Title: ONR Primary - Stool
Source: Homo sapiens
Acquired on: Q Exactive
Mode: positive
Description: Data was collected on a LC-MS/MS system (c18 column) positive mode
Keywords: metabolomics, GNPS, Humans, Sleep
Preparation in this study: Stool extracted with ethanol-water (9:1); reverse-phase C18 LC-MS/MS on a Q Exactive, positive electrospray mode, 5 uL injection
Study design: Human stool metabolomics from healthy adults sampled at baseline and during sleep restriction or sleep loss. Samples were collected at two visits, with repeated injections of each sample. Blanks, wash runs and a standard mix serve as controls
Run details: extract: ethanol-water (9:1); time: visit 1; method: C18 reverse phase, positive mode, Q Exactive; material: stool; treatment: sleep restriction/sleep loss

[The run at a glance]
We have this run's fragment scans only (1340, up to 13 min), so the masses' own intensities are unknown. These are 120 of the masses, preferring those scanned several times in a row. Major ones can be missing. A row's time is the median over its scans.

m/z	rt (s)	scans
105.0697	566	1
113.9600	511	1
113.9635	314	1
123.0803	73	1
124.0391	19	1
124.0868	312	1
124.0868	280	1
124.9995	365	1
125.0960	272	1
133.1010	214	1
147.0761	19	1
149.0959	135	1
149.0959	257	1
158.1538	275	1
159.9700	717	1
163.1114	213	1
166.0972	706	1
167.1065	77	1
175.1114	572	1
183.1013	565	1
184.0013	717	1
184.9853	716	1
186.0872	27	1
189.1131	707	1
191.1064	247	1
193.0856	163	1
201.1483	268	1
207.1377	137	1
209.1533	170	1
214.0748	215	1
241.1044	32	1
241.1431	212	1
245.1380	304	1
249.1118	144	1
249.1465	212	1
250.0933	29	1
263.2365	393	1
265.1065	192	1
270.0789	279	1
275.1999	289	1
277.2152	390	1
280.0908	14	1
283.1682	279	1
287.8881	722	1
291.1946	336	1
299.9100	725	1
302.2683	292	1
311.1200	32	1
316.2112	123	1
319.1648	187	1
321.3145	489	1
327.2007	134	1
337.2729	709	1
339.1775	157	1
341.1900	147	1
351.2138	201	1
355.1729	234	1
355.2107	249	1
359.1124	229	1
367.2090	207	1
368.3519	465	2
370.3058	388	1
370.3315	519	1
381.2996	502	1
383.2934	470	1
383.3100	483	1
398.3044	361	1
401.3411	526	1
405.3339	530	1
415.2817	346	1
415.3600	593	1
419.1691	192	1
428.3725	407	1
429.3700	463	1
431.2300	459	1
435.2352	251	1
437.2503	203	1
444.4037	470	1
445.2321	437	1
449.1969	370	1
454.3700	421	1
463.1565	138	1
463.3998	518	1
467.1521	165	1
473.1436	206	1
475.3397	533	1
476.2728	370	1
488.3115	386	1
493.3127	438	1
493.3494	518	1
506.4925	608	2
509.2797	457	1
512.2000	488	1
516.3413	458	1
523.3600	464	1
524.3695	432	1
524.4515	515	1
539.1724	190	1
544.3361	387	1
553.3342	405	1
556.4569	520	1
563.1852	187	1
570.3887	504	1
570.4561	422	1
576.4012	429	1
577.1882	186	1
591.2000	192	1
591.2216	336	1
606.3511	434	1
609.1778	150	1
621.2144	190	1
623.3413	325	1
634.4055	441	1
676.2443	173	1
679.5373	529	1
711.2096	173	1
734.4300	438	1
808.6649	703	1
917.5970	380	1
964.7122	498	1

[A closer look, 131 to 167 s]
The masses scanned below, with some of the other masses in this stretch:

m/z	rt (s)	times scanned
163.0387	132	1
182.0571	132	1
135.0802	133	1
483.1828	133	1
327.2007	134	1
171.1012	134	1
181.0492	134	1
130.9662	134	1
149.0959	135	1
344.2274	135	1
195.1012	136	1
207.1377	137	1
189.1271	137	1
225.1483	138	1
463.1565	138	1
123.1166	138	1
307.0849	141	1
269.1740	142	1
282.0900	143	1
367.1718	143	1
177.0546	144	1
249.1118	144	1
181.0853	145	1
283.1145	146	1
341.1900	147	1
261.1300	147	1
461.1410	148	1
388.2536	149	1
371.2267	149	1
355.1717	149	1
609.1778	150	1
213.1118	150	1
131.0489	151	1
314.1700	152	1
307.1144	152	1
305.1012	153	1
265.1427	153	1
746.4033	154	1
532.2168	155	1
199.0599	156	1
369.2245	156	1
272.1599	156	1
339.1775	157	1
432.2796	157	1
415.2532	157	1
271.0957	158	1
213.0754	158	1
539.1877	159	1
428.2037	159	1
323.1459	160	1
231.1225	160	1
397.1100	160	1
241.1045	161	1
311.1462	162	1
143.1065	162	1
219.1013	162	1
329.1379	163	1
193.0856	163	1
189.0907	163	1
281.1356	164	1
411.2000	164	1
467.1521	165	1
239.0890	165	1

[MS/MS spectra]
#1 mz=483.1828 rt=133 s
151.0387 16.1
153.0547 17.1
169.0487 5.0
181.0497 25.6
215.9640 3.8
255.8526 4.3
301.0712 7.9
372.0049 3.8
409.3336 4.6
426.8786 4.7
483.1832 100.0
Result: Candidate ion formulas, none certain: C27H31O6S+ 0.33. Low-mass fragments fit 153.0547 C8H9O3+.

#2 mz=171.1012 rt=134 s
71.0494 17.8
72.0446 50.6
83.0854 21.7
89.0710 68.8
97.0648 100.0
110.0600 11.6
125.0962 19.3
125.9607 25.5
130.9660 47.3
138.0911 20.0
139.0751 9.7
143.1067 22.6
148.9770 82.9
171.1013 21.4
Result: Composition C9H15O3+; not identified further. This scan alone may not settle the call. Some main peaks are unassigned, so the spectrum may be mixed.

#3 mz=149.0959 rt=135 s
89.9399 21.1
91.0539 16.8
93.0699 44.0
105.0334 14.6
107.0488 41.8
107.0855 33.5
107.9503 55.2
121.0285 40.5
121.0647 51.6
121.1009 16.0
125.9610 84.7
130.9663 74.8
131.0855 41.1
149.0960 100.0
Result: Peaks explained: 121.0647 C8H9O+, 93.0699 C7H9+. Composition C10H13O+; not identified further.

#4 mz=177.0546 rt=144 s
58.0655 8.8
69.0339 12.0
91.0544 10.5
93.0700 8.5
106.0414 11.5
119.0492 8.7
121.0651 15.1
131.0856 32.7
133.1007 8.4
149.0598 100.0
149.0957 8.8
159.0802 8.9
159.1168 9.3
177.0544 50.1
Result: Peaks explained: 149.0598 C9H9O2+, 121.0651 C8H9O+, 119.0492 C8H7O+, 93.0700 C7H9+, 91.0544 C7H7+, 69.0339 C4H5O+. Composition C10H9O3+; not identified further. (p = 0.90)

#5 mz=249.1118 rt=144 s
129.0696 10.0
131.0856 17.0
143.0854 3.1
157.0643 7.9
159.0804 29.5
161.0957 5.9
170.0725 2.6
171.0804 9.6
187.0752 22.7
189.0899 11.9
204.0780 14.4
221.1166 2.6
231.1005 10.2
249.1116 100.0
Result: Fragment formulas: 187.0752 C12H11O2+, 159.0804 C11H11O+, 131.0856 C10H11+. Composition C14H17O4+; not identified further. (p = 1.00)

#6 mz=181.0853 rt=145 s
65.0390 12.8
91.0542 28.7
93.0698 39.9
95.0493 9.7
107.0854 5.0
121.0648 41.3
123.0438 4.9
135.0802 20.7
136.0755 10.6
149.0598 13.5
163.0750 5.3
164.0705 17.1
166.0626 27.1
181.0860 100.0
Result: Fragments: 121.0648 C8H9O+, 93.0698 C7H9+, 91.0542 C7H7+. Composition C10H13O3+; not identified further. (p = 1.00)

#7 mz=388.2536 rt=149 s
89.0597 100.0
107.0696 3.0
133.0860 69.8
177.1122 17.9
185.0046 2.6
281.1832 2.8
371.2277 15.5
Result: Fragments: 371.2277 C16H35O9+, 177.1122 C8H17O4+, 133.0860 C6H13O3+, 89.0597 C4H9O2+. [M+NH4]+ of C16H34O9: Octaethylene glycol, OCCOCCOCCOCCOCCOCCOCCOCCO. (p = 0.91). Class: Organooxygen compounds.
Chance of each structure for C16H34O9 [M+NH4]+:
- Octaethylene glycol, OCCOCCOCCOCCOCCOCCOCCOCCO, p=0.91
- something else, p=0.09

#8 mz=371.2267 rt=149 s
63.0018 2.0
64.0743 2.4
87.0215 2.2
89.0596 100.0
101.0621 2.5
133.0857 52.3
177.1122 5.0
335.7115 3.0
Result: Appears at about the same time as scan 7, and the two masses fit one molecule, C16H34O9, as [M+NH4]+ there and [M+H]+ here. Assigned ions: 177.1122 C8H17O4+, 133.0857 C6H13O3+, 89.0596 C4H9O2+. [M+H]+ of C16H34O9: Octaethylene glycol, OCCOCCOCCOCCOCCOCCOCCOCCO. (p = 0.91). Class: Organooxygen compounds.
Chance of each structure for C16H34O9 [M+H]+:
- Octaethylene glycol, OCCOCCOCCOCCOCCOCCOCCOCCO, p=0.91
- something else, p=0.09

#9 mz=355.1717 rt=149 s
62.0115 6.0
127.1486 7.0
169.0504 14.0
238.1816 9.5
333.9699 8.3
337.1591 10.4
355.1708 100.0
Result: Ion formula probably C16H28NaO7+. This scan alone may not settle the call.

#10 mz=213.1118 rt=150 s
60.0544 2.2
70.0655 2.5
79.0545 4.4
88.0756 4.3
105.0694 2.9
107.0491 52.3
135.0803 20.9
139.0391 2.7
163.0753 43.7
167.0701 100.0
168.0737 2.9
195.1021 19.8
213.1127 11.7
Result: Fragment formulas: 167.0701 C9H11O3+, 163.0753 C10H11O2+, 107.0491 C7H7O+. Tentatively 4-(3-hydroxypropyl)-2,6-dimethoxyphenol, COc1cc(CCCO)cc(OC)c1O (C11H16O4, [M+H]+). (p = 0.68). Class: Phenols.
Chance of each structure for C11H16O4 [M+H]+:
- 4-(3-hydroxypropyl)-2,6-dimethoxyphenol, COc1cc(CCCO)cc(OC)c1O, p=0.68
- something else, p=0.32

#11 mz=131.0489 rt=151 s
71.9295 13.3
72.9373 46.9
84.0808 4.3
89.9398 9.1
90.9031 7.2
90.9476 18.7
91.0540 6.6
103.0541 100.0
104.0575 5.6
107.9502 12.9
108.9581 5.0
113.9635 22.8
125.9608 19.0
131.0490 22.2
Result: Composition C9H7O+; not identified further. Some main peaks are unassigned, so the spectrum may be mixed.

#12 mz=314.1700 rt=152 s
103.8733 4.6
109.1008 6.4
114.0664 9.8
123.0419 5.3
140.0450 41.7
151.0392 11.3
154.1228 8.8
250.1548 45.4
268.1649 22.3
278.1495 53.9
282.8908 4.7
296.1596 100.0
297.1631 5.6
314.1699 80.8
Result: Assigned product ions: 296.1596 C14H22N3O4+, 278.1495 C14H20N3O3+, 268.1649 C13H22N3O3+, 250.1548 C13H20N3O2+, 151.0392 C8H7O3+, 140.0450 C5H6N3O2+. C14H24N3O5+; most likely C14H23N3O5 as [M+H]+. No structure assigned. (p = 0.78)

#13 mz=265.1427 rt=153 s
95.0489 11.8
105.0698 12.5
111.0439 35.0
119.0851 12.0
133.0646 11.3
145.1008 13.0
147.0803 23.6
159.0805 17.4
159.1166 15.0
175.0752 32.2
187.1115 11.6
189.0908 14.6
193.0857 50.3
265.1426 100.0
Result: Composition C15H21O4+; not identified further. (p = 1.00)

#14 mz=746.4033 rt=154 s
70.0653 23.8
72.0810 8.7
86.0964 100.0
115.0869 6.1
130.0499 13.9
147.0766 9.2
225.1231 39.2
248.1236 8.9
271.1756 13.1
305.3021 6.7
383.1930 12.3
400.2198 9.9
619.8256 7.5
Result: Low-mass fragments fit 147.0766 C5H11N2O3+, 130.0499 C5H8NO3+, 86.0964 C5H12N+, 72.0810 C4H10N+, 70.0653 C4H8N+.

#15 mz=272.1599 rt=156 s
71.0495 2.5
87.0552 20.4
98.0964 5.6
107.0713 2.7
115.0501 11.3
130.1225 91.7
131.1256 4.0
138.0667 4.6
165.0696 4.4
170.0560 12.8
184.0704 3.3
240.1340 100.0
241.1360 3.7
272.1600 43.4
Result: Ion formula probably C12H22N3O4+. (p = 0.54)

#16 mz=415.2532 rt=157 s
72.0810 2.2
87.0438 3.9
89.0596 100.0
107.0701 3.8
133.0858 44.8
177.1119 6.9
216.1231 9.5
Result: Assigned ions: 177.1119 C8H17O4+, 133.0858 C6H13O3+, 89.0596 C4H9O2+. [M+H]+ of C18H38O10: Nonaethylene glycol, OCCOCCOCCOCCOCCOCCOCCOCCOCCO. (p = 0.91). Class: Organooxygen compounds.
Chance of each structure for C18H38O10 [M+H]+:
- Nonaethylene glycol, OCCOCCOCCOCCOCCOCCOCCOCCOCCO, p=0.91
- something else, p=0.09

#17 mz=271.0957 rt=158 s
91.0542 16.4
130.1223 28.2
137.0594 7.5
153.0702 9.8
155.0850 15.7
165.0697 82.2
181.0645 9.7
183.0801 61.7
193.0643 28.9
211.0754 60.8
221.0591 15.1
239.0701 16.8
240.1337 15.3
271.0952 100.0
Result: Fragment formulas: 211.0754 C14H11O2+, 183.0801 C13H11O+, 165.0697 C13H9+. [M+H]+ of C16H14O4; a weak lead is COc1cc(C=Cc2ccc(O)c(C=O)c2)ccc1O or something close to it. (p = 0.50).
Chance of each structure for C16H14O4 [M+H]+:
- COc1cc(C=Cc2ccc(O)c(C=O)c2)ccc1O, p=0.34
- COc1cc(C=Cc2ccc(O)cc2)cc(C=O)c1O (in silico), p=0.03
- something else, p=0.63

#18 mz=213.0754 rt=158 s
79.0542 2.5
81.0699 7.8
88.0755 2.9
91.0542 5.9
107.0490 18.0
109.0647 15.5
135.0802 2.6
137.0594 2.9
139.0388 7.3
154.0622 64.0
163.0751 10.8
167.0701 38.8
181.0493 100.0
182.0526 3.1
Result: Fragments: 181.0493 C9H9O4+, 167.0701 C9H11O3+, 107.0490 C7H7O+. Likely Methyl syringate, COC(=O)c1cc(OC)c(O)c(OC)c1 (C10H12O5, [M+H]+). (p = 0.71). Class: Benzene and substituted derivatives.
Chance of each structure for C10H12O5 [M+H]+:
- Methyl syringate, COC(=O)c1cc(OC)c(O)c(OC)c1, p=0.71
- methyl 3,4-dihydroxy-5-methoxy-2-methylbenzoate, COC(=O)c1cc(OC)c(O)c(O)c1C, p=0.04
- something else, p=0.25

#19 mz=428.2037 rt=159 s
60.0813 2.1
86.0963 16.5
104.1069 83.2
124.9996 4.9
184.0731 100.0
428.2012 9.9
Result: Assigned ions: 184.0731 C5H15NO4P+, 124.9996 C2H6O4P+, 104.1069 C5H14NO+, 86.0963 C5H12N+. Likely the lipid LPC 9:1;O2 (C17H34NO9P, [M+H]+). (p = 0.78)

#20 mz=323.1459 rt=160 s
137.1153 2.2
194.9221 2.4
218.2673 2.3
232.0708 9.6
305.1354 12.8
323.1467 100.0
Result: Ion formula probably C15H24NaO6+. (p = 0.88)

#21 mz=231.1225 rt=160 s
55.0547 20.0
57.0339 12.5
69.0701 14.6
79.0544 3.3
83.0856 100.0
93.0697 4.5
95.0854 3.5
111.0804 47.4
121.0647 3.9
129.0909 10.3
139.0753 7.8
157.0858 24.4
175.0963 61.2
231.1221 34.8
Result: Assigned product ions: 175.0963 C8H15O4+, 157.0858 C8H13O3+, 111.0804 C7H11O+, 83.0856 C6H11+. Composition C11H19O5+; not identified further. (p = 0.99).
Chance of each structure for C11H18O5 [M+H]+:
- 8-(oxiran-2-ylmethoxy)-8-oxooctanoic acid, O=C(O)CCCCCCC(=O)OCC1CO1, p=0.24
- O=C1CCCCCCC(=O)OC(CO)CO1 (in silico), p=0.03
- something else, p=0.73

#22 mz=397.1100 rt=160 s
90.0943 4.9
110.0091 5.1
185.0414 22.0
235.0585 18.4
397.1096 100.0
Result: Fragments: 235.0585 C10H12NaO5+, 185.0414 C6H10NaO5+. C16H22NaO10+; most likely C16H22O10 as [M+Na]+. No structure assigned. (p = 0.71).
Chance of each structure for C16H22O10 [M+Na]+:
- CCCOC(=O)c1cc(O)c(O)c(OC2OC(CO)C(O)C(O)C2O)c1, p=0.24
- 1-O-(3,4,5-Trimethoxybenzoyl)-b-D-glucopyranoside, COc1cc(C(=O)OC2OC(CO)C(O)C(O)C2O)cc(OC)c1OC, p=0.11
- COC(=O)c1cc(CO)c(OC2OC(CO)C(O)C(O)C2O)c(OC)c1, p=0.05
- COc1ccc(C(=O)OC2OC(CO)C(O)C(O)C2O)c(OC)c1OC (in silico), p=0.03
- something else, p=0.57

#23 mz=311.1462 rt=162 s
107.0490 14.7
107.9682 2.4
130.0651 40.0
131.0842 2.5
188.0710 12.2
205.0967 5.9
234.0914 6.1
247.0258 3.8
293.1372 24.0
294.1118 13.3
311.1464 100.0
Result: Composition C14H24NaO6+; not identified further. This scan alone may not settle the call.

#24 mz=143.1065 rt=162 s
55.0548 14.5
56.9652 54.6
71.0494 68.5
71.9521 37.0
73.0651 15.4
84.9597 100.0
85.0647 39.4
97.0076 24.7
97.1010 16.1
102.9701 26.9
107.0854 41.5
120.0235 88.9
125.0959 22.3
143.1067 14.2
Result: Fragment formulas: 125.0959 C8H13O+, 107.0854 C8H11+, 97.1010 C7H13+, 85.0647 C5H9O+, 73.0651 C4H9O+, 71.0494 C4H7O+. Composition C8H15O2+; not identified further. Some main peaks are unassigned, so the spectrum may be mixed.

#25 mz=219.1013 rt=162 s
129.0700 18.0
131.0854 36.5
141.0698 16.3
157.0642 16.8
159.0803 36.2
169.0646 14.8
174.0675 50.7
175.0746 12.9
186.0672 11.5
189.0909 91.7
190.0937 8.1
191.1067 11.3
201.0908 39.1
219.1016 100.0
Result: Peaks explained: 201.0908 C13H13O2+, 189.0909 C12H13O2+. Composition C13H15O3+; not identified further. (p = 1.00)

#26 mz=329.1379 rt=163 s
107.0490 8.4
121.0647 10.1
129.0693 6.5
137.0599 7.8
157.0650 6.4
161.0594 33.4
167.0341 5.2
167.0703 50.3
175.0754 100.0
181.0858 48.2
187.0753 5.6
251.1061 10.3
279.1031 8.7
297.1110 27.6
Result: Fragments: 181.0858 C10H13O3+, 175.0754 C11H11O2+, 167.0703 C9H11O3+, 161.0594 C10H9O2+. Composition C19H21O5+; not identified further. (p = 0.97)

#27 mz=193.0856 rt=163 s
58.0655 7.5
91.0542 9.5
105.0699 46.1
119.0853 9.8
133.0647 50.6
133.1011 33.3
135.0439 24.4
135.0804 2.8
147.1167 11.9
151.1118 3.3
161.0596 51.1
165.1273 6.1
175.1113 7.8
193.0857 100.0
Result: Fragment formulas: 161.0596 C10H9O2+, 135.0439 C8H7O2+, 133.0647 C9H9O+, 105.0699 C8H9+. Composition C11H13O3+; not identified further. (p = 1.00)

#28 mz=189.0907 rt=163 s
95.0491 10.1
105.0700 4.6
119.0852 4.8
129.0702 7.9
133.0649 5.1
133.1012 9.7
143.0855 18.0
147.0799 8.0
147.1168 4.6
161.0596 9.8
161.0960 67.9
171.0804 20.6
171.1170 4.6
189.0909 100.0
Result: Assigned product ions: 171.0804 C12H11O+, 161.0960 C11H13O+, 161.0596 C10H9O2+, 143.0855 C11H11+, 133.1012 C10H13+, 95.0491 C6H7O+. Composition C12H13O2+; not identified further. (p = 1.00)

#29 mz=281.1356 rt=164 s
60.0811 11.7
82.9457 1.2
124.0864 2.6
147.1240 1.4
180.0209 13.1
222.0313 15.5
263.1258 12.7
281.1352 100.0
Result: Ion formula probably C13H22NaO5+. This scan alone may not settle the call.

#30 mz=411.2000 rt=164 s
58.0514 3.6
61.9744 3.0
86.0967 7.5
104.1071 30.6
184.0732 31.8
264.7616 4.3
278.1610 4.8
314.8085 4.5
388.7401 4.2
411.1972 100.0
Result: Low-mass fragments fit 104.1071 C5H14NO+, 86.0967 C5H12N+.

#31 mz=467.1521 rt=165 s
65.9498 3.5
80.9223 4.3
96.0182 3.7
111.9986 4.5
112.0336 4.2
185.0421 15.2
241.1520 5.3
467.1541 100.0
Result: Ion formula probably C20H28NaO11+. This scan alone may not settle the call.

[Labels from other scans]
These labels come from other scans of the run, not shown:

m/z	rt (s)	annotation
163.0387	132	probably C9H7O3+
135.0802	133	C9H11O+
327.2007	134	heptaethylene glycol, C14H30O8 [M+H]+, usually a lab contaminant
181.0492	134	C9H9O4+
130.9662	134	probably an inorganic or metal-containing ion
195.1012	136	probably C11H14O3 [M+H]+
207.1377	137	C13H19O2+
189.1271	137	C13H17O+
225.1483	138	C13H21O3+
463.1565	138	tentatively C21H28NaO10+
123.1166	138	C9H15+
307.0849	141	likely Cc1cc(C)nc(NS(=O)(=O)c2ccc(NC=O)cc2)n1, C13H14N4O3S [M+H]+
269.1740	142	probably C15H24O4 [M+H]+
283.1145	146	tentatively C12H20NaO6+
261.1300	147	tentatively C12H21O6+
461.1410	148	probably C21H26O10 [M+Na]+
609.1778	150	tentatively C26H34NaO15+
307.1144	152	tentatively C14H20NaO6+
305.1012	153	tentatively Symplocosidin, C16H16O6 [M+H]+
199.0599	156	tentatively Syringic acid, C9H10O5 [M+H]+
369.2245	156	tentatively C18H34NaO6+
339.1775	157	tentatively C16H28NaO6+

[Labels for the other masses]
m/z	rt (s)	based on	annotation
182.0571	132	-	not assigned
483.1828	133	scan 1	not assigned
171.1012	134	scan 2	probably C9H15O3+ (the spectrum may be mixed)
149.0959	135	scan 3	probably C10H13O+
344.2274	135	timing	probably [M+NH4]+ of the molecule that gives 327.2007 (heptaethylene glycol), usually a lab contaminant
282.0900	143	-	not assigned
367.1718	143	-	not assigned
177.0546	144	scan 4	C10H9O3+
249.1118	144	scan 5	C14H17O4+
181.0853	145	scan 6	C10H13O3+
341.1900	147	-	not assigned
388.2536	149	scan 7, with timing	probably [M+NH4]+ of the molecule that gives 371.2267 (Octaethylene glycol), usually a lab contaminant
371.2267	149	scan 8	Octaethylene glycol, C16H34O9 [M+H]+, usually a lab contaminant
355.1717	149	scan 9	tentatively C16H28NaO7+
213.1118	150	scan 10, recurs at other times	tentatively 4-(3-hydroxypropyl)-2,6-dimethoxyphenol, C11H16O4 [M+H]+ (perhaps background, or a peak's tail)
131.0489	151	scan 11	probably C9H7O+ (the spectrum may be mixed)
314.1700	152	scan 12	probably C14H23N3O5 [M+H]+
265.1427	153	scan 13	C15H21O4+
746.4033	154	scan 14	not assigned
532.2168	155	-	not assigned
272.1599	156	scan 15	tentatively C12H22N3O4+
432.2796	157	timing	probably [M+NH4]+ of the molecule that gives 415.2532 (Nonaethylene glycol), usually a lab contaminant
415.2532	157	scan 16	Nonaethylene glycol, C18H38O10 [M+H]+, usually a lab contaminant
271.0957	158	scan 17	tentatively COc1cc(C=Cc2ccc(O)c(C=O)c2)ccc1O or an isomer, C16H14O4 [M+H]+
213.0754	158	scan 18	likely Methyl syringate, C10H12O5 [M+H]+
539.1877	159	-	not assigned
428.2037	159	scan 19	likely LPC 9:1;O2, C17H34NO9P [M+H]+
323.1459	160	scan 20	tentatively C15H24NaO6+
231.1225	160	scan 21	C11H19O5+
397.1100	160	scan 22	probably C16H22O10 [M+Na]+
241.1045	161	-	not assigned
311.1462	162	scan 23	probably C14H24NaO6+
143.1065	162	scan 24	probably C8H15O2+ (the spectrum may be mixed)
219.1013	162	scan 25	C13H15O3+
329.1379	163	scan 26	C19H21O5+
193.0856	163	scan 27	C11H13O3+
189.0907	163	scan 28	C12H13O2+
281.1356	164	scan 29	tentatively C13H22NaO5+
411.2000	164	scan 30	not assigned
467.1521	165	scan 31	tentatively C20H28NaO11+
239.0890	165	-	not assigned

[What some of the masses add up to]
- At 134 s, 2 masses probably come from one molecule, heptaethylene glycol (C14H30O8), usually a lab contaminant: 327.2007 [M+H]+ and 344.2274 [M+NH4]+.
- At 149 s, 2 masses probably come from one molecule, Octaethylene glycol (C16H34O9), usually a lab contaminant: 371.2267 [M+H]+ and 388.2536 [M+NH4]+.
- At 157 s, 2 masses probably come from one molecule, Nonaethylene glycol (C18H38O10), usually a lab contaminant: 415.2532 [M+H]+ and 432.2796 [M+NH4]+.